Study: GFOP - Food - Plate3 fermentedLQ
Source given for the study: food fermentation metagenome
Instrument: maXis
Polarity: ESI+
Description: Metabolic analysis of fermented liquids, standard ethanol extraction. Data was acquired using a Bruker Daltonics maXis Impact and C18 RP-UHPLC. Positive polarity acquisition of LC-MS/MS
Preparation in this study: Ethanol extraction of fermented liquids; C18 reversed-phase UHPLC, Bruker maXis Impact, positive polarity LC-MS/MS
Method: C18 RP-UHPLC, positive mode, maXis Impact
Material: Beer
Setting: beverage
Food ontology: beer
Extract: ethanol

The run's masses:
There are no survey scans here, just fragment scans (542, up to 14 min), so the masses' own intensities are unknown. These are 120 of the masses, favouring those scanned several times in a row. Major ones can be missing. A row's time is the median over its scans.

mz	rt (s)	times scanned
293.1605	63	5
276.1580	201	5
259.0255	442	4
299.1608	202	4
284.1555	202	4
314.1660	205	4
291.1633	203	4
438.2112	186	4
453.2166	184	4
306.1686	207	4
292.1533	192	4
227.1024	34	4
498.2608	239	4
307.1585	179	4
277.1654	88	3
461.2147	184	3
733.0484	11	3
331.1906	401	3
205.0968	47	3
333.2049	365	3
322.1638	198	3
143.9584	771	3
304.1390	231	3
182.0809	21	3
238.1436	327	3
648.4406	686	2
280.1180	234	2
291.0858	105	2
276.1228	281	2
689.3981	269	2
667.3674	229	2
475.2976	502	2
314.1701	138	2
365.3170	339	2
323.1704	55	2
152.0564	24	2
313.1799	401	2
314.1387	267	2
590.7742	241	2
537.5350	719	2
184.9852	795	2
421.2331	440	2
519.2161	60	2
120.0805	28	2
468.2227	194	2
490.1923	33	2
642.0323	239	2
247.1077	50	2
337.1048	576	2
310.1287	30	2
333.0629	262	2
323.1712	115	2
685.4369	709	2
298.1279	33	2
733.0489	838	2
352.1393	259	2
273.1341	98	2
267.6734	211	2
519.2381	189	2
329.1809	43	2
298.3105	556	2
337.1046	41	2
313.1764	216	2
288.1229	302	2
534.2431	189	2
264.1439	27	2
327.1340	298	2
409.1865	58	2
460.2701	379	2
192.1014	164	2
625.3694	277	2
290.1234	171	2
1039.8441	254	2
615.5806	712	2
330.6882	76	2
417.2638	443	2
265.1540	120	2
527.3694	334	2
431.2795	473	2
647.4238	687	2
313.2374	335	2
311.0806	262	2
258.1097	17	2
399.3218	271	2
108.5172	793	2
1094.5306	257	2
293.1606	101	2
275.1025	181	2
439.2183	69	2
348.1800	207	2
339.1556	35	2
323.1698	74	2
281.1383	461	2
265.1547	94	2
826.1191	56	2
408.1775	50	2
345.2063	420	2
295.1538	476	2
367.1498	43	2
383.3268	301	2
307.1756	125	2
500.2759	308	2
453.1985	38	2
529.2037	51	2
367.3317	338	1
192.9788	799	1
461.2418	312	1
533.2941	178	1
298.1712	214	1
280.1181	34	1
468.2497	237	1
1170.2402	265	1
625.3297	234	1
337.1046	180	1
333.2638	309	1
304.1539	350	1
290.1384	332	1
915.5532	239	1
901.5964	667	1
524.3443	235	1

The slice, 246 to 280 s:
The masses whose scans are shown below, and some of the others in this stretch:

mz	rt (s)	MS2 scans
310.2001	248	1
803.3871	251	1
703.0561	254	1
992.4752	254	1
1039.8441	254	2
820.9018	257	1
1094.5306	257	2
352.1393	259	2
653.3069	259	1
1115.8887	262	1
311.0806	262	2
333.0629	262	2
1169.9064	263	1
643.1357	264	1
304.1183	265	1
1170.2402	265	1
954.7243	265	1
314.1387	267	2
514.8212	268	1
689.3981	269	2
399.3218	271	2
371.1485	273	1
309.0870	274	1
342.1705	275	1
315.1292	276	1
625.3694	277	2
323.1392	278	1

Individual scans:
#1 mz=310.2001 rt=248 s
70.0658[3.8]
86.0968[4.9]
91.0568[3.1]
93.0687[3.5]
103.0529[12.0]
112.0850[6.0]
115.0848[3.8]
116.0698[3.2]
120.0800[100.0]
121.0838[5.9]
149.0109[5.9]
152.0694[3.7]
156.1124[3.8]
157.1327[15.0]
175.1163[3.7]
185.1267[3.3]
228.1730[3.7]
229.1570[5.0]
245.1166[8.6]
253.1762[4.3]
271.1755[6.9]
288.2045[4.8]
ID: By mass alone: 120.0800 C8H10N+. Ranked ion formulas (unconfirmed): C17H28NO4+, score 0.15.

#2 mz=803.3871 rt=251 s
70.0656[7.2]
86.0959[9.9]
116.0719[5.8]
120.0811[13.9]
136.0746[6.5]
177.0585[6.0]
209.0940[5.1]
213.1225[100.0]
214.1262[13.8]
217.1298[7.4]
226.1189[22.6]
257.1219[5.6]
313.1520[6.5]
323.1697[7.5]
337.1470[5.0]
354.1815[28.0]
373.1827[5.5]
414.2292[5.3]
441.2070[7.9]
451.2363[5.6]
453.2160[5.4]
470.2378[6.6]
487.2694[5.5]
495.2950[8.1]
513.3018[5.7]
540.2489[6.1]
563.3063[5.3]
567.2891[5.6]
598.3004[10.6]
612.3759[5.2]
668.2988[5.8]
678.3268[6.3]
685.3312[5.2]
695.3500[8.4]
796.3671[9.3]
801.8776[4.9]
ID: By mass alone: 120.0811 C8H10N+, 86.0959 C5H12N+, 70.0656 C4H8N+.

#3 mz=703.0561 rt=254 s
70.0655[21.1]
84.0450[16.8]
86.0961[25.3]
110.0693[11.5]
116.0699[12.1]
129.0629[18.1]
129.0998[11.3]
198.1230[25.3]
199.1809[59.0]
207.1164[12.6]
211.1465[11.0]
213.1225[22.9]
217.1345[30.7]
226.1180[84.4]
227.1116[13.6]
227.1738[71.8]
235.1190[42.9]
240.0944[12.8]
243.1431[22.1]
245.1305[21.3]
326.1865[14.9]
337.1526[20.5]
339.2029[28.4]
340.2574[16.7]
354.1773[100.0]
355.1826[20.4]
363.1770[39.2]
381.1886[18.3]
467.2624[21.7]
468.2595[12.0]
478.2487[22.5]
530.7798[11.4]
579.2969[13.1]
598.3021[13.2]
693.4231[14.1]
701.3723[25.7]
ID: Best formula C20H22BrF3N8O12 as [M+H]+; not identified further.
Fragment ions: 326.1865 C14H23FN6O2+•; 226.1180 C10H16N3O3+; 217.1345 C10H18FN2O2+; 213.1225 C10H17N2O3+; 211.1465 C6H17F2N6+; 198.1230 C9H16N3O2+; 116.0699 C5H10NO2+; 86.0961 C5H12N+; 84.0450 C4H6NO+; 70.0655 C4H8N+

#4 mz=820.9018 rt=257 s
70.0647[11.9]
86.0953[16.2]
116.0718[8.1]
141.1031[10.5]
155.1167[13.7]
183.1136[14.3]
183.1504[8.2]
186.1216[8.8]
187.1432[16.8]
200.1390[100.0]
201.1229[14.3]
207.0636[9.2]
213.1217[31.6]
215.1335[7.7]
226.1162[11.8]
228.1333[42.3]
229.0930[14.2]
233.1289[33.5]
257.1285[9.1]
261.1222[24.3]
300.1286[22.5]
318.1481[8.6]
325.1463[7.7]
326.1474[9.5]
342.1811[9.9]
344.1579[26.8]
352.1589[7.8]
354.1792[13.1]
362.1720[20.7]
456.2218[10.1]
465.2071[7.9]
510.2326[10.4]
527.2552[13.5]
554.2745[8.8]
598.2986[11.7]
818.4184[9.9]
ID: By mass alone: 70.0647 C4H8N+.

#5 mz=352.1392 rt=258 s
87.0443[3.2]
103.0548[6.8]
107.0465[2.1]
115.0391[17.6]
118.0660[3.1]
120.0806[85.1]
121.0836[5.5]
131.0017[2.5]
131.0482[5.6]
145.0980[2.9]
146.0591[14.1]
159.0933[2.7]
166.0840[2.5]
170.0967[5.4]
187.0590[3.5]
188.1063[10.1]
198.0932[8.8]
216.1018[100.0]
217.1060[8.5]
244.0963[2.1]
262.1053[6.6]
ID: Likely formula C17H21NO7 ([M+H]+, ion C17H22NO7+). Confidence 0.97. Likely class: Carboxylic acids and derivatives.
Fragment ions: 216.1018 C13H14NO2+; 188.1063 C12H14NO+; 170.0967 C12H12N+; 146.0591 C9H8NO+; 131.0482 C9H7O+; 120.0806 C8H10N+; 115.0391 C5H7O3+; 103.0548 C8H7+

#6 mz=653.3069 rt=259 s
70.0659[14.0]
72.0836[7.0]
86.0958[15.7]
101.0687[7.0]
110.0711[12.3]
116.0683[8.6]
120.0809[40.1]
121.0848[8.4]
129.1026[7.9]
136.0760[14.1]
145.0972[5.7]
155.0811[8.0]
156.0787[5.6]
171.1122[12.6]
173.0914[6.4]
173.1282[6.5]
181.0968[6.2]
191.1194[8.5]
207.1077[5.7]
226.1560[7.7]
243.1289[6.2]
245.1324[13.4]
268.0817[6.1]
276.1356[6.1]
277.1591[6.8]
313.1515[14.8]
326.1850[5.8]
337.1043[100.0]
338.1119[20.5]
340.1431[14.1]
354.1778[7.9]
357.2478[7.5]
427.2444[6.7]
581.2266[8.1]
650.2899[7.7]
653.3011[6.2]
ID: Ion formula probably C36H41N6O6+. Confidence 0.51.
Fragment ions: 653.3011 precursor; 427.2444 C22H31N6O3+; 340.1431 C22H18N3O+; 338.1119 C18H16N3O4+; 337.1043 C16H13N6O3+; 326.1850 C19H24N3O2+; 277.1591 C20H21O+; 245.1324 C19H17+; 243.1289 C6H19N4O6+; 207.1077 C6H15N4O4+; 181.0968 C9H13N2O2+; 173.1282 C8H17N2O2+; 173.0914 C7H13N2O3+; 171.1122 C8H15N2O2+; 155.0811 C7H11N2O2+; 145.0972 C6H13N2O2+; 136.0760 C8H10NO+; 129.1026 C6H13N2O+; 120.0809 C8H10N+; 110.0711 C5H8N3+; 86.0958 C5H12N+; 70.0659 C4H8N+

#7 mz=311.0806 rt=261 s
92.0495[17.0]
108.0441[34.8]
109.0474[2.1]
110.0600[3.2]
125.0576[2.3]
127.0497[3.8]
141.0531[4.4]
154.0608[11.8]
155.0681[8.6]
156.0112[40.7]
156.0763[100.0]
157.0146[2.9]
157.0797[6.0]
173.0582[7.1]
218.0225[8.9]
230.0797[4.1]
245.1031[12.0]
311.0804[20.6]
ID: Likely Sulfadimethoxine, COc1cc(NS(=O)(=O)c2ccc(N)cc2)nc(OC)n1 (C12H14N4O4S, [M+H]+). Confidence 0.79.
Fragment ions: 311.0804 precursor; 245.1031 C12H13N4O2+ (loss of H2O2S); 218.0225 C6H8N3O4S+ (*S(=O)(=O)Nc1cc(OC)nc(OC)n1); 156.0763 C6H10N3O2+ (*Nc1cc(OC)nc(OC)n1); 156.0112 C6H6NO2S+ (*S(=O)(=O)c1ccc(N)cc1); 154.0608 C6H8N3O2+ (*Nc1cc(OC)nc(OC)n1); 108.0441 C6H6NO+; 92.0495 C6H6N+ (*c1ccc(N)cc1)
Chance of each structure for C12H14N4O4S [M+H]+: Sulfadimethoxine, COc1cc(NS(=O)(=O)c2ccc(N)cc2)nc(OC)n1: 79%; sulphamoprine, COc1cc(OC)nc(NS(=O)(=O)c2ccc(N)cc2)n1: 9%; Sulfadoxine, COc1ncnc(NS(=O)(=O)c2ccc(N)cc2)c1OC: 5%; something else: 7%

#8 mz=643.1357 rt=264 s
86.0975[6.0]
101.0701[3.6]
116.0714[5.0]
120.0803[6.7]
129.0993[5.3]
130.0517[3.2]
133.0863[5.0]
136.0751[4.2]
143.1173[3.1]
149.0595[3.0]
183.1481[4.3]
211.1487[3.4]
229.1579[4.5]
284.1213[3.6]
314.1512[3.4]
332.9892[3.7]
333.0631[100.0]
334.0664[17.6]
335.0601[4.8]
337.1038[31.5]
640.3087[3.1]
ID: Elutes with scan 7, and together they fit one molecule, C12H14N4O4S, as [M+H]+ there and [2M+Na]+ here. So this ion is probably C24H28N8NaO8S2+.
Fragment ions: 229.1579 C16H21O+; 183.1481 C10H19N2O+; 136.0751 C8H10NO+; 133.0863 C6H13O3+; 120.0803 C8H10N+

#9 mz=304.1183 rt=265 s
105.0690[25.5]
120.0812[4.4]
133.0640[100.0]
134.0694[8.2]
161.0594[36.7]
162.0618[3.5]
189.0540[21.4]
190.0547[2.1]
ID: Ion formula probably C16H18NO5+. Confidence 0.70.
Fragment ions: 189.0540 C11H9O3+; 161.0594 C10H9O2+; 133.0640 C9H9O+; 120.0812 C8H10N+; 105.0690 C8H9+

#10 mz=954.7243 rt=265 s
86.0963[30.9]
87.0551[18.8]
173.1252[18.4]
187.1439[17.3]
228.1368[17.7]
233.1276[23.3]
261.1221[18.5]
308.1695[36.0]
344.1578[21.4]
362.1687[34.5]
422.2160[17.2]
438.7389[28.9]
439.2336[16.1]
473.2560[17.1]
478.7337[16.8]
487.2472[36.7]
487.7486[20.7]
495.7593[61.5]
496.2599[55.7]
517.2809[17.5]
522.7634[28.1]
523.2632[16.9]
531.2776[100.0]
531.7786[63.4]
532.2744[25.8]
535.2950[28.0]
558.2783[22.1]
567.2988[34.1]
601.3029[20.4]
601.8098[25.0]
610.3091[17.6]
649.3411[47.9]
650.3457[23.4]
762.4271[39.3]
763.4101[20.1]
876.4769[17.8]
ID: By mass alone: 87.0551 C3H7N2O+, 86.0963 C5H12N+.

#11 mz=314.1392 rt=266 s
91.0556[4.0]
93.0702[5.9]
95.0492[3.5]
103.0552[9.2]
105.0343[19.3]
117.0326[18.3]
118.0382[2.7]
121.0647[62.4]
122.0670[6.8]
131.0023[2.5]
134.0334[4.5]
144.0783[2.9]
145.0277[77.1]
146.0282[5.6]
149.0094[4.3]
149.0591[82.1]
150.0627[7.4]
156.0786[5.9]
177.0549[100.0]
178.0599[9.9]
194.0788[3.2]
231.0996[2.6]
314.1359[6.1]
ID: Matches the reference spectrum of feruloyltyramine. Formula C18H19NO4, ion [M+H]+, structure COc1cc(C=CC(=O)NCCc2ccc(O)cc2)ccc1O.
Fragment ions: 314.1359 precursor; 177.0549 C10H9O3+ feruloyl acylium; 149.0591 C9H9O2+ (*C=Cc1ccc(O)c(OC)c1); 145.0277 C9H5O2+; 121.0647 C8H9O+ (*CCc1ccc(O)cc1); 117.0326 C8H5O+; 95.0492 C6H7O+ (*c1ccc(O)cc1); 93.0702 C7H9+

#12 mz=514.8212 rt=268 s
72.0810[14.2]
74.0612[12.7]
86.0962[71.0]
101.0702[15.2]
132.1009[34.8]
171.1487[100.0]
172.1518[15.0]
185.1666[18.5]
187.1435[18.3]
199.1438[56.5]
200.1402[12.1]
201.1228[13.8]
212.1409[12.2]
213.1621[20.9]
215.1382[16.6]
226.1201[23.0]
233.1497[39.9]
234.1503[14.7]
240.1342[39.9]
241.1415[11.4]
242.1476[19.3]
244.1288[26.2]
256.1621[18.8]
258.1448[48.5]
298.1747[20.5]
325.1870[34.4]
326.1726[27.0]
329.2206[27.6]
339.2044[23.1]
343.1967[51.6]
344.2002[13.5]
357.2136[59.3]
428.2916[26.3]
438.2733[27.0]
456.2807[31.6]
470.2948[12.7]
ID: By mass alone: 171.1487 C9H19N2O+, 101.0702 C4H9N2O+, 86.0962 C5H12N+, 72.0810 C4H10N+.

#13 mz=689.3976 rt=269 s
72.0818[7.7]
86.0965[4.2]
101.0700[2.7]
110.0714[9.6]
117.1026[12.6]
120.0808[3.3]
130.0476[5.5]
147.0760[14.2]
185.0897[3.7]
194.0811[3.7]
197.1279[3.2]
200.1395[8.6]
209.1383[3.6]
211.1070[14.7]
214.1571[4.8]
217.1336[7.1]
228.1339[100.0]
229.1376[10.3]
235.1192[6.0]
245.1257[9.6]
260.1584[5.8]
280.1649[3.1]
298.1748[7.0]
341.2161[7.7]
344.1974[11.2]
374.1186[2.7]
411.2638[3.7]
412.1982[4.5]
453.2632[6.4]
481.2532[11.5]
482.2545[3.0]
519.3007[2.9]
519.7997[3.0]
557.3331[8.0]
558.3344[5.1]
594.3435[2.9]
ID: By mass alone: 147.0760 C5H11N2O3+, 117.1026 C5H13N2O+.

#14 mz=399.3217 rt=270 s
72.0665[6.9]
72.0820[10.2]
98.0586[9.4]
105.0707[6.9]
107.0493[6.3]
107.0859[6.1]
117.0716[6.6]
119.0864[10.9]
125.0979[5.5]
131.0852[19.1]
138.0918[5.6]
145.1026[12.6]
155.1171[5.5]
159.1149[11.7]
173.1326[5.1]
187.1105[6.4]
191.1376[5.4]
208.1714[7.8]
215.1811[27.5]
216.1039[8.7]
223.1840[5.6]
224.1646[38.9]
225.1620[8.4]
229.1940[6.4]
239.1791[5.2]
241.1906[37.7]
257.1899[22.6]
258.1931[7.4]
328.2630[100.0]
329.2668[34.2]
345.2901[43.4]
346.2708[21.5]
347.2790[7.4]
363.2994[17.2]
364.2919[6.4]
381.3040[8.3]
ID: Likely formula C22H42N2O4 ([M+H]+, ion C22H43N2O4+). Confidence 0.91.
Fragment ions: 363.2994 C22H39N2O2+ (loss of 2 H2O); 345.2901 C22H37N2O+ (loss of 3 H2O); 328.2630 C22H34NO+; 241.1906 C13H25N2O2+; 224.1646 C13H22NO2+; 191.1376 C8H19N2O3+; 187.1105 C13H15O+; 173.1326 C13H17+; 155.1171 C8H15N2O+; 138.0918 C8H12NO+; 131.0852 C10H11+; 107.0859 C8H11+; 107.0493 C7H7O+

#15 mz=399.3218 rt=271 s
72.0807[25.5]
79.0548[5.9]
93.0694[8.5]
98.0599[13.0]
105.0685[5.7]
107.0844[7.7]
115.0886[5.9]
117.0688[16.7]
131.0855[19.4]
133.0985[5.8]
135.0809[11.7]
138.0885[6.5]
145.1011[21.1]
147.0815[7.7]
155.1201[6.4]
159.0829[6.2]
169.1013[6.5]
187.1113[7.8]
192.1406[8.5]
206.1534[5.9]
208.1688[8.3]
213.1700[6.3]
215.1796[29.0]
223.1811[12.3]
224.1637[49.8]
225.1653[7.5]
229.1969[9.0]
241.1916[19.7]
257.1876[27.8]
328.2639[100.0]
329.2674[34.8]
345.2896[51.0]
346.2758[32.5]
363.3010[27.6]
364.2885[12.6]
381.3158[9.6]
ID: Likely formula C22H42N2O4 ([M+H]+, ion C22H43N2O4+). Confidence 0.90.
Fragment ions: 363.3010 C22H39N2O2+ (loss of 2 H2O); 345.2896 C22H37N2O+ (loss of 3 H2O); 328.2639 C22H34NO+; 224.1637 C13H22NO2+; 215.1796 C16H23+; 208.1688 C13H22NO+; 206.1534 C13H20NO+; 187.1113 C13H15O+; 169.1013 C13H13+; 145.1011 C11H13+; 135.0809 C9H11O+; 131.0855 C10H11+; 117.0688 C9H9+; 107.0844 C8H11+; 98.0599 C5H8NO+; 93.0694 C7H9+; 79.0548 C6H7+; 72.0807 C4H10N+

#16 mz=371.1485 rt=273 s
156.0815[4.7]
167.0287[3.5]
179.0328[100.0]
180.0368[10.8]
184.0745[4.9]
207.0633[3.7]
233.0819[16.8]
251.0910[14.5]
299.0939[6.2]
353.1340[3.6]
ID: Likely formula C21H22O6 ([M+H]+, ion C21H23O6+). A better scan would help confirm this. Confidence 0.84.
Fragment ions: 251.0910 C13H15O5+; 179.0328 C9H7O4+

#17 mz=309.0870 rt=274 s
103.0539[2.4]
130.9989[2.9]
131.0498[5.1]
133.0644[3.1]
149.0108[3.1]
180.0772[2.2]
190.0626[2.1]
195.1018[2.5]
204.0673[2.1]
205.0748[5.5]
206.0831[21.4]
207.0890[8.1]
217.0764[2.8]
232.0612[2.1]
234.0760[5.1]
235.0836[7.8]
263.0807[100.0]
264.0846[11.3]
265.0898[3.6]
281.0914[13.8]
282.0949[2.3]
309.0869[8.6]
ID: Likely Flazin, O=C(O)c1cc2c([nH]c3ccccc32)c(-c2ccc(CO)o2)n1 (C17H12N2O4, [M+H]+). Confidence 0.80. Likely class: Harmala alkaloids.
Fragment ions: 309.0869 precursor; 281.0914 C16H13N2O3+ (loss of CO); 263.0807 C16H11N2O2+ (loss of CH2O2); 206.0831 C14H10N2+•; 205.0748 C14H9N2+; 131.0498 C9H7O+
Chance of each structure for C17H12N2O4 [M+H]+: Flazin, O=C(O)c1cc2c([nH]c3ccccc32)c(-c2ccc(CO)o2)n1: 80%; something else: 20%

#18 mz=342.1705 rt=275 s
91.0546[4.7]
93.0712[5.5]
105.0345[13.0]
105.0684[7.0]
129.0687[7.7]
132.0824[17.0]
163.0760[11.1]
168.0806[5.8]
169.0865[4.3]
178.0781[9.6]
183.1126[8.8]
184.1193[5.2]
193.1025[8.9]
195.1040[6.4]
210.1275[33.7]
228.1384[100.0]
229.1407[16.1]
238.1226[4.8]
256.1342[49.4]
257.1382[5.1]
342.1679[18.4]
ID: Ion formula probably C20H24NO4+. Confidence 0.70.
Fragment ions: 342.1679 precursor; 238.1226 C16H16NO+; 228.1384 C15H18NO+; 210.1275 C15H16N+; 168.0806 C12H10N+; 129.0687 C10H9+; 91.0546 C7H7+

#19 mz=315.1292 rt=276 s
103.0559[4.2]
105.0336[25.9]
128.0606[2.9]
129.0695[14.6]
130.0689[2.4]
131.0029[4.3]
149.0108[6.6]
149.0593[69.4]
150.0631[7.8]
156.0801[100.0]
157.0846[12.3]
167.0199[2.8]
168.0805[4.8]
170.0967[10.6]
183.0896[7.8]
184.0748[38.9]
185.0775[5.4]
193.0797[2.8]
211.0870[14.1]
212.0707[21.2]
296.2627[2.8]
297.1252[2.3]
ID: By mass alone: 170.0967 C12H12N+, 156.0801 C11H10N+, 129.0695 C10H9+.

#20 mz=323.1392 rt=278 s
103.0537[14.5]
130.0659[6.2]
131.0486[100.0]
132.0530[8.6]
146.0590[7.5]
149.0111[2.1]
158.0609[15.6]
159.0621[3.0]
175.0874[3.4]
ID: [M+H]+ of C19H18N2O3; best candidate, uncertain: O=C(C=Cc1ccccc1)NCCC1(O)C(=O)Nc2ccccc21. Confidence 0.68.
Fragment ions: 146.0590 C9H8NO+; 131.0486 C9H7O+; 103.0537 C8H7+
Chance of each structure for C19H18N2O3 [M+H]+: O=C(C=Cc1ccccc1)NCCC1(O)C(=O)Nc2ccccc21: 68%; something else: 32%

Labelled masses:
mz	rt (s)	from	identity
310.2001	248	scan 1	not assigned
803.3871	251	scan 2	not assigned
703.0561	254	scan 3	probably C20H22BrF3N8O12 [M+H]+
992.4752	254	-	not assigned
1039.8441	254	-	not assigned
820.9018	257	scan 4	not assigned
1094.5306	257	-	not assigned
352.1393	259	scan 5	probably C17H21NO7 [M+H]+
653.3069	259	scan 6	tentatively C36H41N6O6+
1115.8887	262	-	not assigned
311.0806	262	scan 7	likely Sulfadimethoxine, C12H14N4O4S [M+H]+, often an added standard
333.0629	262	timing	probably [M+Na]+ of the molecule that gives 311.0806 (likely Sulfadimethoxine), often an added standard
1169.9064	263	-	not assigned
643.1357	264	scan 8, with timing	probably [2M+Na]+ of the molecule that gives 311.0806 (likely Sulfadimethoxine), often an added standard
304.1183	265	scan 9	tentatively C16H18NO5+
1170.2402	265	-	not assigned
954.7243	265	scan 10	not assigned
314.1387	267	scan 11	putatively feruloyltyramine, C18H19NO4 [M+H]+
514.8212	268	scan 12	not assigned
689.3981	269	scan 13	not assigned
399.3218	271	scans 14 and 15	probably C22H42N2O4 [M+H]+
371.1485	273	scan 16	probably C21H22O6 [M+H]+
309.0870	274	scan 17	likely Flazin, C17H12N2O4 [M+H]+
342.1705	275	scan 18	tentatively C20H24NO4+
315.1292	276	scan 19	not assigned
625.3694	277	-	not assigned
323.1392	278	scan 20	tentatively O=C(C=Cc1ccccc1)NCCC1(O)C(=O)Nc2ccccc21, C19H18N2O3 [M+H]+

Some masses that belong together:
- At 262 s, 3 masses probably come from one molecule, likely Sulfadimethoxine (C12H14N4O4S), often an added standard: 311.0806 [M+H]+, 333.0629 [M+Na]+ and 643.1357 [2M+Na]+.